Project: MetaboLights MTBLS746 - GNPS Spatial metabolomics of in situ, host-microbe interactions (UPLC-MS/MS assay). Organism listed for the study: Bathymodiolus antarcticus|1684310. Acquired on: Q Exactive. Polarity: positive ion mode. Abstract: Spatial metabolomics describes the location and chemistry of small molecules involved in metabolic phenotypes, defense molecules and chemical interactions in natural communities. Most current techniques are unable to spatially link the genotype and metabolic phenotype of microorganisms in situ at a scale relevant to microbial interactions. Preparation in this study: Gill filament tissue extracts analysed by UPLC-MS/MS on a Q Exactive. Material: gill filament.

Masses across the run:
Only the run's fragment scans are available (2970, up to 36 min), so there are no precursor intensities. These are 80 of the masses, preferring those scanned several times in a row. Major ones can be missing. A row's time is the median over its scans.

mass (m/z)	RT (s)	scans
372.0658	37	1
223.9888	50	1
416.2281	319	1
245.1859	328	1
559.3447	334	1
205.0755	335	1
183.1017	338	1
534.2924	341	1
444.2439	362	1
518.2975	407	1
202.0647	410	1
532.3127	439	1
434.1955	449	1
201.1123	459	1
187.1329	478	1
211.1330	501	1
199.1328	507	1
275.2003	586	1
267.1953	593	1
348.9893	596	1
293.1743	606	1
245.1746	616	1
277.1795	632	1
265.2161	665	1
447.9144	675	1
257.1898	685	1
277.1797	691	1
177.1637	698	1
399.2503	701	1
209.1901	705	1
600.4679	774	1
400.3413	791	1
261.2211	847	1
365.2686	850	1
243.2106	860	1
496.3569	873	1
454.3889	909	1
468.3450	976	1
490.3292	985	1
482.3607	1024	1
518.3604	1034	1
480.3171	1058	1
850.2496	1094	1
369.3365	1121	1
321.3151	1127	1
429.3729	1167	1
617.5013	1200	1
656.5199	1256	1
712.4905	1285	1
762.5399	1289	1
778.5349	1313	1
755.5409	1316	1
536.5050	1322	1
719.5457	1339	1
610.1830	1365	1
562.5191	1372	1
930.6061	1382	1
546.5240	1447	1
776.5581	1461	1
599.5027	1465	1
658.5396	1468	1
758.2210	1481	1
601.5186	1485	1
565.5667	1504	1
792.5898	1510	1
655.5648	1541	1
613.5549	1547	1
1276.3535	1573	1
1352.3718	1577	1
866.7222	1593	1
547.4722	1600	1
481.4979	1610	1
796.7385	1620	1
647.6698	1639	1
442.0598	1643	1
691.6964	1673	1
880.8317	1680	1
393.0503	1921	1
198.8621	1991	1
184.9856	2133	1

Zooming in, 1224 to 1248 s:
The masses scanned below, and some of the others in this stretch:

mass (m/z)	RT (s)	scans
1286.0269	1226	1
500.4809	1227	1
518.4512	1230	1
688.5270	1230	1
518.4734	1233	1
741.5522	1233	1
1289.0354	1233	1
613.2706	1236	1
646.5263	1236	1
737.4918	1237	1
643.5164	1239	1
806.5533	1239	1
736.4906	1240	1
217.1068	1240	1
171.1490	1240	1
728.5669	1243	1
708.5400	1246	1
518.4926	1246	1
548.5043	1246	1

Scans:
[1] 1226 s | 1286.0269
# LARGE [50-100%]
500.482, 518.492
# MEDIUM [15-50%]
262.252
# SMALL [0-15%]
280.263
C72H143N4O10P2+; most likely C36H71N2O5P as [2M+H]+. No structure assigned. This ion alone may not settle the call. Confidence 0.80.
Peak formulas, by exact mass:
m/z 518.492 C29H64N3O4+

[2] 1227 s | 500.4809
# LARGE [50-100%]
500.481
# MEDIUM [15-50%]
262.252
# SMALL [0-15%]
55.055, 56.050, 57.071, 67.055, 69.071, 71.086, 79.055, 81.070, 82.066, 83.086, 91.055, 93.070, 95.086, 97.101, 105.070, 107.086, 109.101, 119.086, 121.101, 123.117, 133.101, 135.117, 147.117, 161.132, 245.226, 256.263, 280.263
Composition C34H62NO+; not identified further.

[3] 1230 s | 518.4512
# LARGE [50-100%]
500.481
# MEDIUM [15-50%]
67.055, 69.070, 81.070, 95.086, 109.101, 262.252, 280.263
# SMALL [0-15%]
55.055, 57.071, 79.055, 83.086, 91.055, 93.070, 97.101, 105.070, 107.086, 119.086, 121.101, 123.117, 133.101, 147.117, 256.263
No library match. Formula: undetermined. Low-mass fragments fit 123.117 C9H15+, 121.101 C9H13+, 119.086 C9H11+, 109.101 C8H13+, 107.086 C8H11+, 105.070 C8H9+, 97.101 C7H13+, 95.086 C7H11+, 93.070 C7H9+, 91.055 C7H7+, 83.086 C6H11+, 81.070 C6H9+, 79.055 C6H7+, 69.070 C5H9+, 67.055 C5H7+.

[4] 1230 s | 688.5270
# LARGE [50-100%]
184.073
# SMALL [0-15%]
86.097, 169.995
Level 3: PC O-30:2 | C38H74NO7P | [M+H]+. Sum composition; the individual chains are not resolved.
Peak formulas, by exact mass:
m/z 184.073 C5H15NO4P+
m/z 86.097 C5H12N+

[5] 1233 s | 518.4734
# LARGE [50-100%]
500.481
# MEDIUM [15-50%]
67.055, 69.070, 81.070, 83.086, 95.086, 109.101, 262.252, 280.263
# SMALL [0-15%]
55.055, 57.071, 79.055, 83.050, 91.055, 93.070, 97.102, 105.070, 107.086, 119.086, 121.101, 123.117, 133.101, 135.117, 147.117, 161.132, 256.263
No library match. Formula: undetermined. Low-mass fragments fit 133.101 C10H13+, 123.117 C9H15+, 121.101 C9H13+, 119.086 C9H11+, 109.101 C8H13+, 107.086 C8H11+, 105.070 C8H9+, 97.102 C7H13+, 95.086 C7H11+, 93.070 C7H9+, 91.055 C7H7+, 83.086 C6H11+, 81.070 C6H9+, 79.055 C6H7+, 69.070 C5H9+, 67.055 C5H7+.

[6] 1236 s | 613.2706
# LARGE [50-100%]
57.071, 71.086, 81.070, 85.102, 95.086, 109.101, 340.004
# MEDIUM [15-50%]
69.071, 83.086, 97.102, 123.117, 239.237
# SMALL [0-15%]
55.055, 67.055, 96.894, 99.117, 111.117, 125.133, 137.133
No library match. Formula: undetermined. Low-mass fragments fit 137.133 C10H17+, 123.117 C9H15+, 111.117 C8H15+, 109.101 C8H13+, 99.117 C7H15+, 97.102 C7H13+, 95.086 C7H11+, 85.102 C6H13+, 83.086 C6H11+, 81.070 C6H9+, 71.086 C5H11+, 69.071 C5H9+.

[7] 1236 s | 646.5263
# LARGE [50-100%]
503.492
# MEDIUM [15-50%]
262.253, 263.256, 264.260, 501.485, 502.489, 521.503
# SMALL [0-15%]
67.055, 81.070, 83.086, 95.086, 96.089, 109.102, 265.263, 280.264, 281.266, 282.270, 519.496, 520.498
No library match. Formula: undetermined. Low-mass fragments fit 95.086 C7H11+, 81.070 C6H9+, 67.055 C5H7+.

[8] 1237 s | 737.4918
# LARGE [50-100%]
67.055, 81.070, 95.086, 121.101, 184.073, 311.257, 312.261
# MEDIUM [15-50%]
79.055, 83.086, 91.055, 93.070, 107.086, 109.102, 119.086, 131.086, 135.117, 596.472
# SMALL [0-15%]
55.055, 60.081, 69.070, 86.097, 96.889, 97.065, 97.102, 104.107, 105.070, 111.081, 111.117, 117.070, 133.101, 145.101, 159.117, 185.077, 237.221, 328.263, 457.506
Composition C41H71NO8P+; not identified further. Confidence 0.94. Class: Glycerophospholipids. What was isolated is the M+1 isotope of that ion.

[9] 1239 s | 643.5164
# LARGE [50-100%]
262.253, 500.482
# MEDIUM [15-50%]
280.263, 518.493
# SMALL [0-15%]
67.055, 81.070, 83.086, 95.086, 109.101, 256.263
C36H72N2O5P+; most likely C36H71N2O5P as [M+H]+. No structure assigned.

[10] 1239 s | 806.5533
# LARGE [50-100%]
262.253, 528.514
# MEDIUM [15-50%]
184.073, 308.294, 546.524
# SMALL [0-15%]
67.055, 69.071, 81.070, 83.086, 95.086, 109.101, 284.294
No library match. Formula: undetermined. Low-mass fragments fit 109.101 C8H13+, 95.086 C7H11+, 81.070 C6H9+, 67.055 C5H7+.

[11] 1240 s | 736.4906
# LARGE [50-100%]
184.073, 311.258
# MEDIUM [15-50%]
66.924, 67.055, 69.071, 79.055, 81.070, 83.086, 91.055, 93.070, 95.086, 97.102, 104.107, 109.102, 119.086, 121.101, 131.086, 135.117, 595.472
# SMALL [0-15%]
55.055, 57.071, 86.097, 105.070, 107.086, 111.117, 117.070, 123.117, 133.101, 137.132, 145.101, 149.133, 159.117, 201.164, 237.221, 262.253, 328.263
Composition C41H71NO8P+; not identified further. Confidence 0.99. Class: Glycerophospholipids.
Peak formulas, by exact mass:
m/z 262.253 C18H32N+
m/z 237.221 C16H29O+
m/z 201.164 C15H21+
m/z 184.073 C5H15NO4P+
m/z 159.117 C12H15+
m/z 149.133 C11H17+
m/z 145.101 C11H13+
m/z 137.132 C10H17+
m/z 135.117 C10H15+
m/z 133.101 C10H13+
m/z 131.086 C10H11+
m/z 123.117 C9H15+
m/z 121.101 C9H13+
m/z 119.086 C9H11+
m/z 117.070 C9H9+
m/z 111.117 C8H15+
m/z 109.102 C8H13+
m/z 107.086 C8H11+
m/z 105.070 C8H9+
m/z 104.107 C5H14NO+
m/z 97.102 C7H13+
m/z 95.086 C7H11+
m/z 93.070 C7H9+
m/z 91.055 C7H7+
m/z 86.097 C5H12N+
m/z 83.086 C6H11+
m/z 81.070 C6H9+
m/z 79.055 C6H7+
m/z 69.071 C5H9+
m/z 67.055 C5H7+
m/z 57.071 C4H9+
m/z 55.055 C4H7+

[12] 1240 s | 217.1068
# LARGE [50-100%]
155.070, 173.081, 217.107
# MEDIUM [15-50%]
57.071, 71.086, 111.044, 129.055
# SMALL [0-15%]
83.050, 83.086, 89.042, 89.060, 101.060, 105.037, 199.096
Tentatively Lactone G (AA-DEG), O=C1CCCCC(=O)OCCOCCO1 or a related isomer (C10H16O5, [M+H]+). Confidence 0.60.
Peak formulas, by exact mass:
m/z 217.107 precursor
m/z 199.096 C10H15O4+ loss of H2O
m/z 173.081 C8H13O4+ loss of C2H4O
m/z 155.070 C8H11O3+ loss of C2H6O2
m/z 129.055 C6H9O3+ loss of C4H8O2
m/z 111.044 C6H7O2+ loss of C4H10O3
m/z 101.060 C5H9O2+ loss of C5H8O3
m/z 89.060 C4H9O2+ loss of C6H8O3
m/z 83.086 C6H11+ loss of C4H6O5
m/z 83.050 C5H7O+ loss of C5H10O4
m/z 71.086 C5H11+ loss of C5H6O5
m/z 57.071 C4H9+ loss of C6H8O5
Ranked candidates for C10H16O5 [M+H]+:
Lactone G (AA-DEG), O=C1CCCCC(=O)OCCOCCO1 (30%)
other (70%)

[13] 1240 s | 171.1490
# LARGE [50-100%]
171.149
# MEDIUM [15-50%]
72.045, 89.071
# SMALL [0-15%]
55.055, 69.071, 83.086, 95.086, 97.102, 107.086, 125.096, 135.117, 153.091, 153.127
Tentatively 3-Cyclohexyl-1,1-dimethylurea, CN(C)C(=O)NC1CCCCC1 or a related isomer (C9H18N2O, [M+H]+). Confidence 0.55.
Peak formulas, by exact mass:
m/z 171.149 precursor
m/z 125.096 C8H13O+ loss of CH6N2
m/z 107.086 C8H11+
m/z 97.102 C7H13+ loss of C2H6N2O
m/z 95.086 C7H11+ loss of C2H8N2O
m/z 89.071 C3H9N2O+ loss of C6H10
m/z 83.086 C6H11+ loss of C3H8N2O
m/z 72.045 C3H6NO+ loss of C6H13N
m/z 69.071 C5H9+ loss of C4H10N2O
m/z 55.055 C4H7+ loss of C5H12N2O
Ranked candidates for C9H18N2O [M+H]+:
3-Cyclohexyl-1,1-dimethylurea, CN(C)C(=O)NC1CCCCC1 (32%)
other (68%)

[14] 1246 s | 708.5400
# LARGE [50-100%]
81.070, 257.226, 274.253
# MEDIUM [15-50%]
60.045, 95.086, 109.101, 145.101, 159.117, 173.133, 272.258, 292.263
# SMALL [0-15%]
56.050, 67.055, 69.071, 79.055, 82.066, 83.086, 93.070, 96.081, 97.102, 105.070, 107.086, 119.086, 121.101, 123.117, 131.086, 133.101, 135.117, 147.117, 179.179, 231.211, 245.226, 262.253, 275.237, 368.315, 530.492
C41H74NO8+; most likely C41H75NO9 as [M+H-H2O]+. No structure assigned. Confidence 0.91. Class: Sphingolipids.
Peak formulas, by exact mass:
m/z 274.253 C19H32N+
m/z 272.258 C16H34NO2+
m/z 262.253 C18H32N+
m/z 257.226 C19H29+
m/z 231.211 C17H27+
m/z 179.179 C13H23+
m/z 173.133 C13H17+
m/z 159.117 C12H15+
m/z 147.117 C11H15+
m/z 145.101 C11H13+
m/z 135.117 C10H15+
m/z 133.101 C10H13+
m/z 131.086 C10H11+
m/z 123.117 C9H15+
m/z 121.101 C9H13+
m/z 119.086 C9H11+
m/z 109.101 C8H13+
m/z 107.086 C8H11+
m/z 105.070 C8H9+
m/z 97.102 C7H13+
m/z 96.081 C6H10N+
m/z 95.086 C7H11+
m/z 93.070 C7H9+
m/z 83.086 C6H11+
m/z 82.066 C5H8N+
m/z 81.070 C6H9+
m/z 79.055 C6H7+
m/z 69.071 C5H9+
m/z 67.055 C5H7+
m/z 60.045 C2H6NO+
m/z 56.050 C3H6N+

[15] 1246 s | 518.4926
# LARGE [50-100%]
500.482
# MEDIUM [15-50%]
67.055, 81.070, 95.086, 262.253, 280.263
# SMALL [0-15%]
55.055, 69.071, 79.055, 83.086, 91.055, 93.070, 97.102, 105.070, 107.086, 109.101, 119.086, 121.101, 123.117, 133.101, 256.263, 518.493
Composition C34H64NO2+; not identified further.

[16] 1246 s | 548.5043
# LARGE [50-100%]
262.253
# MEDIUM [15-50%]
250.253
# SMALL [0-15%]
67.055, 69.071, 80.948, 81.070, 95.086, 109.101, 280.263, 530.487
C35H66NO3+; most likely C35H65NO3 as [M+H]+. No structure assigned. Confidence 0.93. Class: Fatty Acyls.
Peak formulas, by exact mass:
m/z 262.253 C18H32N+
m/z 250.253 C17H32N+
m/z 109.101 C8H13+
m/z 95.086 C7H11+
m/z 81.070 C6H9+
m/z 69.071 C5H9+
m/z 67.055 C5H7+

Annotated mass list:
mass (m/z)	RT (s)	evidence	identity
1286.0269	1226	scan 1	probably C36H71N2O5P [2M+H]+
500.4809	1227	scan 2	probably C34H62NO+
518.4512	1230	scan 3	not assigned
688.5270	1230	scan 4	PC O-30:2, C38H74NO7P [M+H]+
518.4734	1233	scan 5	not assigned
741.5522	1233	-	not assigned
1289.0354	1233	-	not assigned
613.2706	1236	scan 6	not assigned
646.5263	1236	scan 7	not assigned
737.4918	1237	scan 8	perhaps an isotope peak of C41H71NO8P+
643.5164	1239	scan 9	probably C36H71N2O5P [M+H]+
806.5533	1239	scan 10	not assigned
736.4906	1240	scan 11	C41H71NO8P+
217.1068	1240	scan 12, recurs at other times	tentatively Lactone G (AA-DEG) or an isomer, C10H16O5 [M+H]+, usually a lab contaminant (perhaps background, or a peak's tail)
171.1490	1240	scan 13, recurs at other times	tentatively 3-Cyclohexyl-1,1-dimethylurea or an isomer, C9H18N2O [M+H]+ (perhaps background, or a peak's tail)
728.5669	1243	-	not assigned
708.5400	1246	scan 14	probably C41H75NO9 [M+H-H2O]+
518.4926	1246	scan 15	probably C34H64NO2+
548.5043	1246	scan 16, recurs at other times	probably C35H65NO3 [M+H]+ (perhaps background, or a peak's tail)